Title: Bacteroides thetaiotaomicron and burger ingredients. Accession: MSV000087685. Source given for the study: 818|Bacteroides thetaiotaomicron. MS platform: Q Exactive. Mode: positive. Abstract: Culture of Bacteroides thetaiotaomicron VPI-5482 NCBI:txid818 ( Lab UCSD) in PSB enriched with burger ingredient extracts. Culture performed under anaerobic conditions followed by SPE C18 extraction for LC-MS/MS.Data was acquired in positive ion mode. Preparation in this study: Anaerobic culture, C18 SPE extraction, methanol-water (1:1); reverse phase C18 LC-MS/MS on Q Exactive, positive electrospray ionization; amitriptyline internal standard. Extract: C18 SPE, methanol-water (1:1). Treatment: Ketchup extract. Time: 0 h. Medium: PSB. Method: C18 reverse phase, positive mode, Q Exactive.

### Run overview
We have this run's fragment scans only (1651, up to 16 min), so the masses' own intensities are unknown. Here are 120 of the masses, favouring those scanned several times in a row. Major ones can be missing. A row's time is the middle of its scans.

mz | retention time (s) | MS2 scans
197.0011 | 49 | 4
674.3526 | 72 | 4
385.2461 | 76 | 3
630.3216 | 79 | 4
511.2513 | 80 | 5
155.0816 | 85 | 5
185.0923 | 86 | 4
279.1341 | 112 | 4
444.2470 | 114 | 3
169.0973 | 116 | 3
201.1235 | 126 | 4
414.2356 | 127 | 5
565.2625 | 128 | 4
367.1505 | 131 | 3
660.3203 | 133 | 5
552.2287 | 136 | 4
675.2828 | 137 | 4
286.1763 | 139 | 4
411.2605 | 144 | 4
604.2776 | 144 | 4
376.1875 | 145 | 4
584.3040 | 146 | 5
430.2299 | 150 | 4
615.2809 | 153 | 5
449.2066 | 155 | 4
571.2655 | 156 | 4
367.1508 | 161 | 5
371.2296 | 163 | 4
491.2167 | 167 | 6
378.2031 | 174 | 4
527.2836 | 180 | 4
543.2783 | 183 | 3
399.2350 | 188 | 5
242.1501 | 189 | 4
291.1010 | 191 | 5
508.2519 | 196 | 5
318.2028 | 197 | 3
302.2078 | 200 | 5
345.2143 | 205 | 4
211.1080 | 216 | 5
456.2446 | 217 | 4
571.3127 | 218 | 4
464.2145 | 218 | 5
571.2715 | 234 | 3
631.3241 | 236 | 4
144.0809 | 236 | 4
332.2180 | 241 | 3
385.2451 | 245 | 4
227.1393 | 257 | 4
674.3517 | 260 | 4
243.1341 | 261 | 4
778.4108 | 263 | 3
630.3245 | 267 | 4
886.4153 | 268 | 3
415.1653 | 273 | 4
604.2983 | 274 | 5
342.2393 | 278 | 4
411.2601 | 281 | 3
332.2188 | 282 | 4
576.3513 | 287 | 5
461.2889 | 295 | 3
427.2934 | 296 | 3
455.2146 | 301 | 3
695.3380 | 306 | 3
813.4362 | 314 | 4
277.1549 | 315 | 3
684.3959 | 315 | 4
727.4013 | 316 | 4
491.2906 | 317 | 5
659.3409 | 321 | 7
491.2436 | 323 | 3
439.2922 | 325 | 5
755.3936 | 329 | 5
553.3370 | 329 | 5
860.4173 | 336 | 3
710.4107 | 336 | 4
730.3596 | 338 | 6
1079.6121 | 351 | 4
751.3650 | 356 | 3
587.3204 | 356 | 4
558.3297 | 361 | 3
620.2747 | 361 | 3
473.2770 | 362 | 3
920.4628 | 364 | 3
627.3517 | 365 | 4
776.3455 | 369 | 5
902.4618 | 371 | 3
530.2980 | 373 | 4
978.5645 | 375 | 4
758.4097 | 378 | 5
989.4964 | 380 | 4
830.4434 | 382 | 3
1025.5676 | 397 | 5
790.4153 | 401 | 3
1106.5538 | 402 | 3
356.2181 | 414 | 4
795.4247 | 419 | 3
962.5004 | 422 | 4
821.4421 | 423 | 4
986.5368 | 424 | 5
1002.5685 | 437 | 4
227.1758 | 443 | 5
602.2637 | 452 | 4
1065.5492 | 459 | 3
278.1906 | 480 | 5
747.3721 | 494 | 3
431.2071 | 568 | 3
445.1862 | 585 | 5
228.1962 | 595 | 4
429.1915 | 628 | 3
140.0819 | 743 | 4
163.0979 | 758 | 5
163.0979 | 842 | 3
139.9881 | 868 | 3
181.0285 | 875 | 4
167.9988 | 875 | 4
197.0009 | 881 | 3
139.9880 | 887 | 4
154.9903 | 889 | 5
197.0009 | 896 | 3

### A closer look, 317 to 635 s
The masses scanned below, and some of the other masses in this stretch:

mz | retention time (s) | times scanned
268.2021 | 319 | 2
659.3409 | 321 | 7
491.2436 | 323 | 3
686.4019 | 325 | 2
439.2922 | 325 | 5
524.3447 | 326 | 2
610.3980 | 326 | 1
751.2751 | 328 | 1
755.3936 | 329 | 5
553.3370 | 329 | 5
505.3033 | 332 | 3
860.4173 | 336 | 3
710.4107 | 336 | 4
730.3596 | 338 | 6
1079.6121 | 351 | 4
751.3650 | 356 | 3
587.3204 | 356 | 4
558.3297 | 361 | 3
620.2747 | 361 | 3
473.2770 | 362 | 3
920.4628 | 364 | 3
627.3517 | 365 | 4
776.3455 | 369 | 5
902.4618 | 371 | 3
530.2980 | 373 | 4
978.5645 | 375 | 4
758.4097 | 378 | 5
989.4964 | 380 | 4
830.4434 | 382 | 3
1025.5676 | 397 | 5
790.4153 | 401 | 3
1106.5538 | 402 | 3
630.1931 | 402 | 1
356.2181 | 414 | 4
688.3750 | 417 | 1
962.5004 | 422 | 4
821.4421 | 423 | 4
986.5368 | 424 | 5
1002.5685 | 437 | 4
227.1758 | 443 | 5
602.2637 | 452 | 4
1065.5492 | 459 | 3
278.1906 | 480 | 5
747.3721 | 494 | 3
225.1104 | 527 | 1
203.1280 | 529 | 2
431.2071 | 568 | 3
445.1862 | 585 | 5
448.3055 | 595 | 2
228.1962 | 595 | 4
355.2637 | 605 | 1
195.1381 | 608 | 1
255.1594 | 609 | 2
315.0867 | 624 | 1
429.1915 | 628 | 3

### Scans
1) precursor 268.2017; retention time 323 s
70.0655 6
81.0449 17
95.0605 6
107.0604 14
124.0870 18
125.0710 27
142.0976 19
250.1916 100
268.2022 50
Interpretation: [M+H]+ of C14H25N3O2; best candidate, uncertain: CCCCCCCC(=O)NC(CO)Cc1cnc[nH]1. Class: Fatty Acyls.
Assigned peaks:
70.0655: C4H8N+ (C10H18N2O2 lost)
81.0449: C4H5N2+ (C10H21NO2 lost)
95.0605: C5H7N2+ (C9H19NO2 lost)
107.0604: C6H7N2+ (C8H19NO2 lost)
124.0870: C6H10N3+ (C8H16O2 lost)
125.0710: C6H9N2O+ (C8H17NO lost)
142.0976: C6H12N3O+ (C8H14O lost)
250.1916: C14H24N3O+ (H2O lost)
268.2022: precursor
Possible structures for C14H25N3O2 [M+H]+ (probability):
CCCCCCCC(=O)NC(CO)Cc1cnc[nH]1: 63%
not listed: 37%

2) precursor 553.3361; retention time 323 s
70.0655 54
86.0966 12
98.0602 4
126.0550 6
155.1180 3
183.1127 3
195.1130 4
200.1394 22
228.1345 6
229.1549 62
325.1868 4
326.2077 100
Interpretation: Tentatively CCC(C)C(NC(=O)C(N)CC(N)=O)C(=O)N1CCCC1C(=O)N1CCCC1C(=O)NC(CC(C)C)C(=O)O or a related isomer (C26H44N6O7, [M+H]+). Class: Polypeptides. This scan alone may not settle the call.
Assigned peaks:
70.0655: C4H8N+
86.0966: C5H12N+
98.0602: C5H8NO+
126.0550: C6H8NO2+
195.1130: C10H15N2O2+
200.1394: C9H18N3O2+
228.1345: C10H18N3O3+
229.1549: C11H21N2O3+
325.1868: C15H25N4O4+
326.2077: C16H28N3O4+

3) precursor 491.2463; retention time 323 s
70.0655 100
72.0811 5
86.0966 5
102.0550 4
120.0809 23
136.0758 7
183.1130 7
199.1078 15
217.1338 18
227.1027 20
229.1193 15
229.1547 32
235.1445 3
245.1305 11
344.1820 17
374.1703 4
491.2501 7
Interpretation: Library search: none. No confident formula. Fragments with one fitting formula: 136.0758 C8H10NO+, 120.0809 C8H10N+, 86.0966 C5H12N+, 70.0655 C4H8N+. Often a marker: 120.0809 (phenylalanine immonium), 70.0655 (proline immonium); isomers are possible.

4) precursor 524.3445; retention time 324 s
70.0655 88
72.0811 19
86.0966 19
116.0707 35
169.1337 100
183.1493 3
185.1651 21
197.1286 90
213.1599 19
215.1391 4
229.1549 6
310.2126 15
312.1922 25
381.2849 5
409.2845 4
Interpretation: Tentatively CC(C)CC(NC(=O)C(N)C(C)C)C(=O)N1CCCC1C(=O)NC(C(=O)N1CCCC1C(=O)O)C(C)C or a related isomer (C26H45N5O6, [M+H]+).
Assigned peaks:
70.0655: C4H8N+
72.0811: C4H10N+
86.0966: C5H12N+
116.0707: C5H10NO2+
169.1337: C9H17N2O+
185.1651: C10H21N2O+
197.1286: C10H17N2O2+
213.1599: C11H21N2O2+
229.1549: C11H21N2O3+
310.2126: C16H28N3O3+
312.1922: C15H26N3O4+

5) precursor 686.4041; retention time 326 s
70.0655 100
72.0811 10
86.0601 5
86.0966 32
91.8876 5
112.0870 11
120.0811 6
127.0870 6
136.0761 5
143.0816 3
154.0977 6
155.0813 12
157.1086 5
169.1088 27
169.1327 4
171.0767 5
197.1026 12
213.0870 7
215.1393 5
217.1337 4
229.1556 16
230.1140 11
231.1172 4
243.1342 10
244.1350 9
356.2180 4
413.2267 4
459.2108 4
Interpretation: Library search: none. No confident formula. Fragments with one fitting formula: 171.0767 C7H11N2O3+, 169.1088 C7H13N4O+, 157.1086 C6H13N4O+, 155.0813 C7H11N2O2+, 154.0977 C7H12N3O+, 136.0761 C8H10NO+, 127.0870 C6H11N2O+, 120.0811 C8H10N+, 112.0870 C5H10N3+, 86.0966 C5H12N+, 86.0601 C4H8NO+, 72.0811 C4H10N+, 70.0655 C4H8N+. Often a marker: 86.0966 (leucine or isoleucine immonium), 70.0655 (proline immonium); isomers are possible.

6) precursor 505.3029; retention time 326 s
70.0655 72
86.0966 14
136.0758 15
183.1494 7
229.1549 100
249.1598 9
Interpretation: Tentatively CCC(C)C(NC(=O)C1CCCN1C(=O)C(NC(=O)C(N)Cc1ccc(O)cc1)C(C)CC)C(=O)O or a related isomer (C26H40N4O6, [M+H]+).
Assigned peaks:
70.0655: C4H8N+
86.0966: C5H12N+
136.0758: C8H10NO+
183.1494: C10H19N2O+
229.1549: C11H21N2O3+
249.1598: C14H21N2O2+

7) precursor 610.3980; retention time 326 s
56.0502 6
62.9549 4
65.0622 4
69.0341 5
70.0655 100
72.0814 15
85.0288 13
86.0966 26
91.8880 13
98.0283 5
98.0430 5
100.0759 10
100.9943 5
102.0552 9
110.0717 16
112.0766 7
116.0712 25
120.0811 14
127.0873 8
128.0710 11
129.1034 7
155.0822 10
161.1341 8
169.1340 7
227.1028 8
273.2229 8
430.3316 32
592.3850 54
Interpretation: Best ion formula, uncertain: C33H56NO9+. This scan alone may not settle the call.
Assigned peaks:
56.0502: C3H6N+
69.0341: C4H5O+
70.0655: C4H8N+
72.0814: C4H10N+
85.0288: C4H5O2+
86.0966: C5H12N+
100.0759: C5H10NO+
102.0552: C4H8NO2+
112.0766: C6H10NO+
116.0712: C5H10NO2+
120.0811: C8H10N+
128.0710: C6H10NO2+
430.3316: C27H44NO3+ (C6H12O6 lost)
592.3850: C33H54NO8+ (H2O lost)

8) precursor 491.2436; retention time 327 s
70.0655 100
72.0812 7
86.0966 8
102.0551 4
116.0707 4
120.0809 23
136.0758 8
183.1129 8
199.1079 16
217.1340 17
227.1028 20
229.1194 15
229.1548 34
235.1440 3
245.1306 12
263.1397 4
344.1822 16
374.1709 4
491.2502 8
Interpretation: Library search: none. No confident formula. Fragments with one fitting formula: 136.0758 C8H10NO+, 120.0809 C8H10N+, 86.0966 C5H12N+, 72.0812 C4H10N+, 70.0655 C4H8N+. Often a marker: 120.0809 (phenylalanine immonium), 70.0655 (proline immonium); isomers are possible.

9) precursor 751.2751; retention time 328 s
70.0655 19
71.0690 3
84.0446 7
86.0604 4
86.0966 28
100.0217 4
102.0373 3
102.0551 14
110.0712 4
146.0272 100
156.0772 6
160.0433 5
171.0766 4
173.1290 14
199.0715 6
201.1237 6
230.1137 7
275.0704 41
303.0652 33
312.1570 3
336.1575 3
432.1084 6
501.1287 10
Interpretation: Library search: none. No confident formula. Fragments with one fitting formula: 173.1290 C8H17N2O2+, 156.0772 C6H10N3O2+, 102.0551 C4H8NO2+, 86.0966 C5H12N+, 84.0446 C4H6NO+, 70.0655 C4H8N+. Often a marker: 86.0966 (leucine or isoleucine immonium), 70.0655 (proline immonium); isomers are possible.

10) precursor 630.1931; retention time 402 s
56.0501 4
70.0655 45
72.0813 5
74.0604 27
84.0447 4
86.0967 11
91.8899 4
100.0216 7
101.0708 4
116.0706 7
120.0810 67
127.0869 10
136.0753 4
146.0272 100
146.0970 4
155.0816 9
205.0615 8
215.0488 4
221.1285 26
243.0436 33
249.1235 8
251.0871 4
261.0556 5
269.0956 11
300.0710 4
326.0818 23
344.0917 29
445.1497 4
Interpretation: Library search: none. No confident formula. Fragments with one fitting formula: 155.0816 C7H11N2O2+, 127.0869 C6H11N2O+, 120.0810 C8H10N+, 116.0706 C5H10NO2+, 86.0967 C5H12N+, 74.0604 C3H8NO+, 70.0655 C4H8N+. Often a marker: 120.0810 (phenylalanine immonium), 70.0655 (proline immonium); isomers are possible.

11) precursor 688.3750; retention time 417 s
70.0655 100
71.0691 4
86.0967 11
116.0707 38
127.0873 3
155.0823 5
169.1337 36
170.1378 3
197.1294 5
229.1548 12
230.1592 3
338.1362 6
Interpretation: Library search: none. No confident formula. Fragments with one fitting formula: 169.1337 C9H17N2O+, 116.0707 C5H10NO2+, 86.0967 C5H12N+, 70.0655 C4H8N+. Often a marker: 70.0655 (proline immonium); isomers are possible.

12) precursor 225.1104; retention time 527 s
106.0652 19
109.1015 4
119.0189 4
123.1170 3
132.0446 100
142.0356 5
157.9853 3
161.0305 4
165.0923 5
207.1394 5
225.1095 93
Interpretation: Composition C10H18NaO4+; not identified further. Another ion of the same compound would help confirm this. Much of the strong signal is not assigned to this ion.

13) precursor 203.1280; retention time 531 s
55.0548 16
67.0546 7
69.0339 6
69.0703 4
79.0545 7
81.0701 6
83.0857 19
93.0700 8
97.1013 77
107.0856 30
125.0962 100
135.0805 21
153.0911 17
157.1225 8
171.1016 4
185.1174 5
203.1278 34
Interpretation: [M+H]+ of C10H18O4; best candidate, uncertain: COC(=O)CCCCCCCC(=O)O.
Assigned peaks:
55.0548: C4H7+ (C6H12O4 lost)
67.0546: C5H7+ (C5H12O4 lost)
69.0339: C4H5O+ (C6H14O3 lost)
69.0703: C5H9+ (C5H10O4 lost)
79.0545: C6H7+
81.0701: C6H9+ (C4H10O4 lost)
83.0857: C6H11+ (C4H8O4 lost)
93.0700: C7H9+
97.1013: C7H13+ (C3H6O4 lost)
107.0856: C8H11+
125.0962: C8H13O+ (C2H6O3 lost)
135.0805: C9H11O+
153.0911: C9H13O2+
157.1225: C9H17O2+ (CH2O2 lost)
185.1174: C10H17O3+ (H2O lost)
203.1278: precursor
Possible structures for C10H18O4 [M+H]+ (probability):
COC(=O)CCCCCCCC(=O)O: 66%
Sebacic acid, O=C(O)CCCCCCCCC(=O)O: 9%
not listed: 25%

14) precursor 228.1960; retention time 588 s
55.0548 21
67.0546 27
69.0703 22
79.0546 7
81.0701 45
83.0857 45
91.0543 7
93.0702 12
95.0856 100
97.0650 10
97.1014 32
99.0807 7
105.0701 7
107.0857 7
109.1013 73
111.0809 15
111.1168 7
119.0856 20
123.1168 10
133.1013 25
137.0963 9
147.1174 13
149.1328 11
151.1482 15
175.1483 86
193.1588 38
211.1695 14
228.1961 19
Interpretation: Composition C13H26NO2+; not identified further. Class: Fatty Acyls.
Assigned peaks:
55.0548: C4H7+ (C9H19NO2 lost)
67.0546: C5H7+ (C8H19NO2 lost)
69.0703: C5H9+ (C8H17NO2 lost)
79.0546: C6H7+
81.0701: C6H9+ (C7H17NO2 lost)
83.0857: C6H11+ (C7H15NO2 lost)
91.0543: C7H7+
93.0702: C7H9+
95.0856: C7H11+ (C6H15NO2 lost)
97.0650: C6H9O+ (C7H17NO lost)
97.1014: C7H13+ (C6H13NO2 lost)
99.0807: C6H11O+ (C7H15NO lost)
105.0701: C8H9+
107.0857: C8H11+
109.1013: C8H13+ (C5H13NO2 lost)
111.0809: C7H11O+ (C6H15NO lost)
111.1168: C8H15+ (C5H11NO2 lost)
119.0856: C9H11+
123.1168: C9H15+ (C4H11NO2 lost)
133.1013: C10H13+
147.1174: C11H15+
149.1328: C11H17+
151.1482: C11H19+ (C2H7NO2 lost)
175.1483: C13H19+ (2 H2O + NH3 lost)
193.1588: C13H21O+ (H2O + NH3 lost)
211.1695: C13H23O2+ (NH3 lost)
228.1961: precursor

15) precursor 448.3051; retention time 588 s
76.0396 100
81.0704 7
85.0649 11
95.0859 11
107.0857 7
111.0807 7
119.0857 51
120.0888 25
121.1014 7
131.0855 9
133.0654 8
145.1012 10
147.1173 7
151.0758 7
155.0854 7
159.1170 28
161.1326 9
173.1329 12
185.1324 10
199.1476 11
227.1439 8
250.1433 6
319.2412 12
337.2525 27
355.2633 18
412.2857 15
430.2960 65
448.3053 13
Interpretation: Composition C26H42NO5+; not identified further.
Assigned peaks:
76.0396: C2H6NO2+
81.0704: C6H9+
85.0649: C5H9O+
95.0859: C7H11+
107.0857: C8H11+
111.0807: C7H11O+
119.0857: C9H11+
121.1014: C9H13+
131.0855: C10H11+
133.0654: C9H9O+
145.1012: C11H13+
147.1173: C11H15+
151.0758: C9H11O2+
155.0854: C12H11+
159.1170: C12H15+
161.1326: C12H17+
173.1329: C13H17+
185.1324: C14H17+
199.1476: C15H19+
227.1439: C16H19O+
250.1433: C14H20NO3+ (C12H22O2 lost)
337.2525: C24H33O+
355.2633: C24H35O2+ (C2H7NO3 lost)
412.2857: C26H38NO3+ (2 H2O lost)
430.2960: C26H40NO4+ (H2O lost)
448.3053: precursor

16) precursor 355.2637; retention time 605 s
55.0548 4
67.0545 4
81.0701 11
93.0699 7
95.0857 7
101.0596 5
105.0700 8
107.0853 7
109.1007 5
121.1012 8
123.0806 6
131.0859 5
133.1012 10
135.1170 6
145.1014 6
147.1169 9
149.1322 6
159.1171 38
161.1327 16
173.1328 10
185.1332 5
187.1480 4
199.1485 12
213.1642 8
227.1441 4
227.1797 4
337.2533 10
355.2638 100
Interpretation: Composition C24H35O2+; not identified further.
Assigned peaks:
55.0548: C4H7+
67.0545: C5H7+
81.0701: C6H9+
93.0699: C7H9+
95.0857: C7H11+
101.0596: C5H9O2+
105.0700: C8H9+
107.0853: C8H11+
109.1007: C8H13+
121.1012: C9H13+
123.0806: C8H11O+
131.0859: C10H11+
133.1012: C10H13+
135.1170: C10H15+
145.1014: C11H13+
147.1169: C11H15+
149.1322: C11H17+
159.1171: C12H15+ (C12H20O2 lost)
161.1327: C12H17+ (C12H18O2 lost)
173.1328: C13H17+ (C11H18O2 lost)
185.1332: C14H17+ (C10H18O2 lost)
187.1480: C14H19+ (C10H16O2 lost)
199.1485: C15H19+ (C9H16O2 lost)
213.1642: C16H21+ (C8H14O2 lost)
227.1441: C16H19O+ (C8H16O lost)
227.1797: C17H23+ (C7H12O2 lost)
337.2533: C24H33O+ (H2O lost)
355.2638: precursor

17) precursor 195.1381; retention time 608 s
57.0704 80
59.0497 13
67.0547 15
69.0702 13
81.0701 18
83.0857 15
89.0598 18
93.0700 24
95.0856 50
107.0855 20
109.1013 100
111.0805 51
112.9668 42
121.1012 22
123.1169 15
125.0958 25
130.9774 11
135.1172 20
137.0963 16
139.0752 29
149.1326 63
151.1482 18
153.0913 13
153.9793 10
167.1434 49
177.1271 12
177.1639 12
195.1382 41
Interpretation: Composition C12H19O2+; not identified further.
Assigned peaks:
57.0704: C4H9+ (C8H10O2 lost)
59.0497: C3H7O+ (C9H12O lost)
67.0547: C5H7+ (C7H12O2 lost)
69.0702: C5H9+ (C7H10O2 lost)
81.0701: C6H9+ (C6H10O2 lost)
83.0857: C6H11+ (C6H8O2 lost)
93.0700: C7H9+ (C5H10O2 lost)
95.0856: C7H11+ (C5H8O2 lost)
107.0855: C8H11+ (C4H8O2 lost)
109.1013: C8H13+ (C4H6O2 lost)
111.0805: C7H11O+ (C5H8O lost)
121.1012: C9H13+ (C3H6O2 lost)
123.1169: C9H15+ (C3H4O2 lost)
125.0958: C8H13O+ (C4H6O lost)
135.1172: C10H15+ (C2H4O2 lost)
137.0963: C9H13O+ (C3H6O lost)
139.0752: C8H11O2+ (C4H8 lost)
149.1326: C11H17+ (CH2O2 lost)
151.1482: C11H19+ (CO2 lost)
153.0913: C9H13O2+ (C3H6 lost)
167.1434: C11H19O+ (CO lost)
177.1271: C12H17O+ (H2O lost)
195.1382: precursor

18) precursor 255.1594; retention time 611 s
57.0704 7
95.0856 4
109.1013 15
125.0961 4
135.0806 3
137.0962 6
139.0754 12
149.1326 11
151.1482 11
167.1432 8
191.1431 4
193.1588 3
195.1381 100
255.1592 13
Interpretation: Composition C14H23O4+; not identified further.
Assigned peaks:
57.0704: C4H9+ (C10H14O4 lost)
95.0856: C7H11+ (C7H12O4 lost)
109.1013: C8H13+ (C6H10O4 lost)
137.0962: C9H13O+ (C5H10O3 lost)
139.0754: C8H11O2+ (C6H12O2 lost)
149.1326: C11H17+ (C3H6O4 lost)
151.1482: C11H19+ (C3H4O4 lost)
167.1432: C11H19O+ (C3H4O3 lost)
195.1381: C12H19O2+ (C2H4O2 lost)
255.1592: precursor

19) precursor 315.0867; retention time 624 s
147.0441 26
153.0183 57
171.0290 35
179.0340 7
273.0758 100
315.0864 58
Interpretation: Ion C17H15O6+, likely [M+H]+ of C17H14O6; structure open.
Assigned peaks:
147.0441: C9H7O2+ (C8H8O4 lost)
153.0183: C7H5O4+ (C10H10O2 lost)
171.0290: C7H7O5+ (C10H8O lost)
179.0340: C9H7O4+ (C8H8O2 lost)
273.0758: C15H13O5+ (C2H2O lost)
315.0864: precursor

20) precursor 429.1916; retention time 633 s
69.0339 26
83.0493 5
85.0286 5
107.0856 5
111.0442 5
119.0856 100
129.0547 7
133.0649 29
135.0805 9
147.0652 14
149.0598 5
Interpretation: Composition C24H29O7+; not identified further.
Assigned peaks:
69.0339: C4H5O+
83.0493: C5H7O+
85.0286: C4H5O2+
107.0856: C8H11+
111.0442: C6H7O2+
119.0856: C9H11+
129.0547: C6H9O3+
133.0649: C9H9O+
135.0805: C9H11O+
147.0652: C6H11O4+
149.0598: C9H9O2+

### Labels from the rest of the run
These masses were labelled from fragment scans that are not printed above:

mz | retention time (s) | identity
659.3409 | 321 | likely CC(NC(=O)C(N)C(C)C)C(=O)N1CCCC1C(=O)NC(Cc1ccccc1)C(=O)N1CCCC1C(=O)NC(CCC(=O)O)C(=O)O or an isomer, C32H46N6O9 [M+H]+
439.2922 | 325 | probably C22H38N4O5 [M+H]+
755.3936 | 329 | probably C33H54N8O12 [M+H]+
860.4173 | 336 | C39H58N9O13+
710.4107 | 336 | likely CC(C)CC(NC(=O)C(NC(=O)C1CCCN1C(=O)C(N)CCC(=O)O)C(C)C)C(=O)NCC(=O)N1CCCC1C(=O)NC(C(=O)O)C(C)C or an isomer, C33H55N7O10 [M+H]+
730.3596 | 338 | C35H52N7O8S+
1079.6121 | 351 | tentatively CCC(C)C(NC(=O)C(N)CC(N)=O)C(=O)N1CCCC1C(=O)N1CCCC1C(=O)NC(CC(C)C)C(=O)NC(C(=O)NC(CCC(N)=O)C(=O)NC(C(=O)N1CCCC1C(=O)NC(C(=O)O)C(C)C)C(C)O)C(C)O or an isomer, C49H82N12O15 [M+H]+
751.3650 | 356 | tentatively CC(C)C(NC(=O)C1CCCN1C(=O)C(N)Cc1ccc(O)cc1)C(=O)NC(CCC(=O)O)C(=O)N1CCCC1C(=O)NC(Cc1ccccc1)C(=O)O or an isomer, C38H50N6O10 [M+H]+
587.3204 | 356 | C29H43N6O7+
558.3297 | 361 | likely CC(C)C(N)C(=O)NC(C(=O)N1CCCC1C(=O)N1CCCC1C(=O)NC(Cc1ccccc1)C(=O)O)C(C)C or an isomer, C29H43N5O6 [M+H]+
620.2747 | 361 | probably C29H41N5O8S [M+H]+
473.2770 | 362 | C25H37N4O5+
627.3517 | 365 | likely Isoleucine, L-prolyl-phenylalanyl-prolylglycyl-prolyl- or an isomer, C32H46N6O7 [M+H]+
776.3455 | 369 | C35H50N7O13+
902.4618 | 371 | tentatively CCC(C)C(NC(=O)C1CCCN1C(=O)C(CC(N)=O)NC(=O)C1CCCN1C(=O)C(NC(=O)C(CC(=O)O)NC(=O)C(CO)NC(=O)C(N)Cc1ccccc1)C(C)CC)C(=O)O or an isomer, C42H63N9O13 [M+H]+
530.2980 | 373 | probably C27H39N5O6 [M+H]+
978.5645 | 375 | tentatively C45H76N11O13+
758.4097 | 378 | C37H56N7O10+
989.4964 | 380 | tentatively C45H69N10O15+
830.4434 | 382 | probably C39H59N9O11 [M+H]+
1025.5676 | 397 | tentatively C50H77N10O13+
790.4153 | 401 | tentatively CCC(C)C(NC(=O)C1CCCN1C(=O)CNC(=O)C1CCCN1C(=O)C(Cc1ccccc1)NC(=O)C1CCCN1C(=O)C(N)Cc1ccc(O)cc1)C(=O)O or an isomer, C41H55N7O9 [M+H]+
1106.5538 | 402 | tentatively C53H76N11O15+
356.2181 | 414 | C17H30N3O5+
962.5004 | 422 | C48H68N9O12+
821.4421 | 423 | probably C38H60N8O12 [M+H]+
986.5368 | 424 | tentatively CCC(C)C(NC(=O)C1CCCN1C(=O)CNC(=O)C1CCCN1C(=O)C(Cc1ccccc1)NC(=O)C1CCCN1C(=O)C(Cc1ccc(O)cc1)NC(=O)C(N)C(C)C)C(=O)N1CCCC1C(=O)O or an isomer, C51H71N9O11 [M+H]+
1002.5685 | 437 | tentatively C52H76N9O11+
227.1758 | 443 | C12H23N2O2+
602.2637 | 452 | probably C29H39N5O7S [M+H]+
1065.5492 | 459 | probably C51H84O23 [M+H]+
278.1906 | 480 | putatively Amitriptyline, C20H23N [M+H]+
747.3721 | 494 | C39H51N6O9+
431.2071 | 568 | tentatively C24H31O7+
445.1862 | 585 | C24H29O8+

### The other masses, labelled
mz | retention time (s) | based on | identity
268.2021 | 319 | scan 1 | tentatively CCCCCCCC(=O)NC(CO)Cc1cnc[nH]1, C14H25N3O2 [M+H]+
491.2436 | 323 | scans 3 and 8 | not assigned
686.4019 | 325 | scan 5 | not assigned
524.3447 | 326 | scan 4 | tentatively CC(C)CC(NC(=O)C(N)C(C)C)C(=O)N1CCCC1C(=O)NC(C(=O)N1CCCC1C(=O)O)C(C)C or an isomer, C26H45N5O6 [M+H]+
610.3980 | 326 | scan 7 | tentatively C33H56NO9+
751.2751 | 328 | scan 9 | not assigned
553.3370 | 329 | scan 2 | tentatively CCC(C)C(NC(=O)C(N)CC(N)=O)C(=O)N1CCCC1C(=O)N1CCCC1C(=O)NC(CC(C)C)C(=O)O or an isomer, C26H44N6O7 [M+H]+
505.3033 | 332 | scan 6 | tentatively CCC(C)C(NC(=O)C1CCCN1C(=O)C(NC(=O)C(N)Cc1ccc(O)cc1)C(C)CC)C(=O)O or an isomer, C26H40N4O6 [M+H]+
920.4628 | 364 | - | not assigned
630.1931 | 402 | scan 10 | not assigned
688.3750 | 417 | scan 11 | not assigned
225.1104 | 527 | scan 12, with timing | probably [M+Na]+ of the molecule that gives 203.1280 (tentatively COC(=O)CCCCCCCC(=O)O)
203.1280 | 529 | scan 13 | tentatively COC(=O)CCCCCCCC(=O)O, C10H18O4 [M+H]+
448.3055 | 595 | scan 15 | C26H42NO5+
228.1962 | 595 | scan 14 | C13H26NO2+
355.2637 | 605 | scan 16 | C24H35O2+
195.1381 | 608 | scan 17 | C12H19O2+
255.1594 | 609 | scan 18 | C14H23O4+
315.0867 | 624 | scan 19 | probably C17H14O6 [M+H]+
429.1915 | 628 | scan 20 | C24H29O7+

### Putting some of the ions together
- At 529 s, 2 masses probably come from one molecule, tentatively COC(=O)CCCCCCCC(=O)O (C10H18O4): 203.1280 [M+H]+ and 225.1104 [M+Na]+.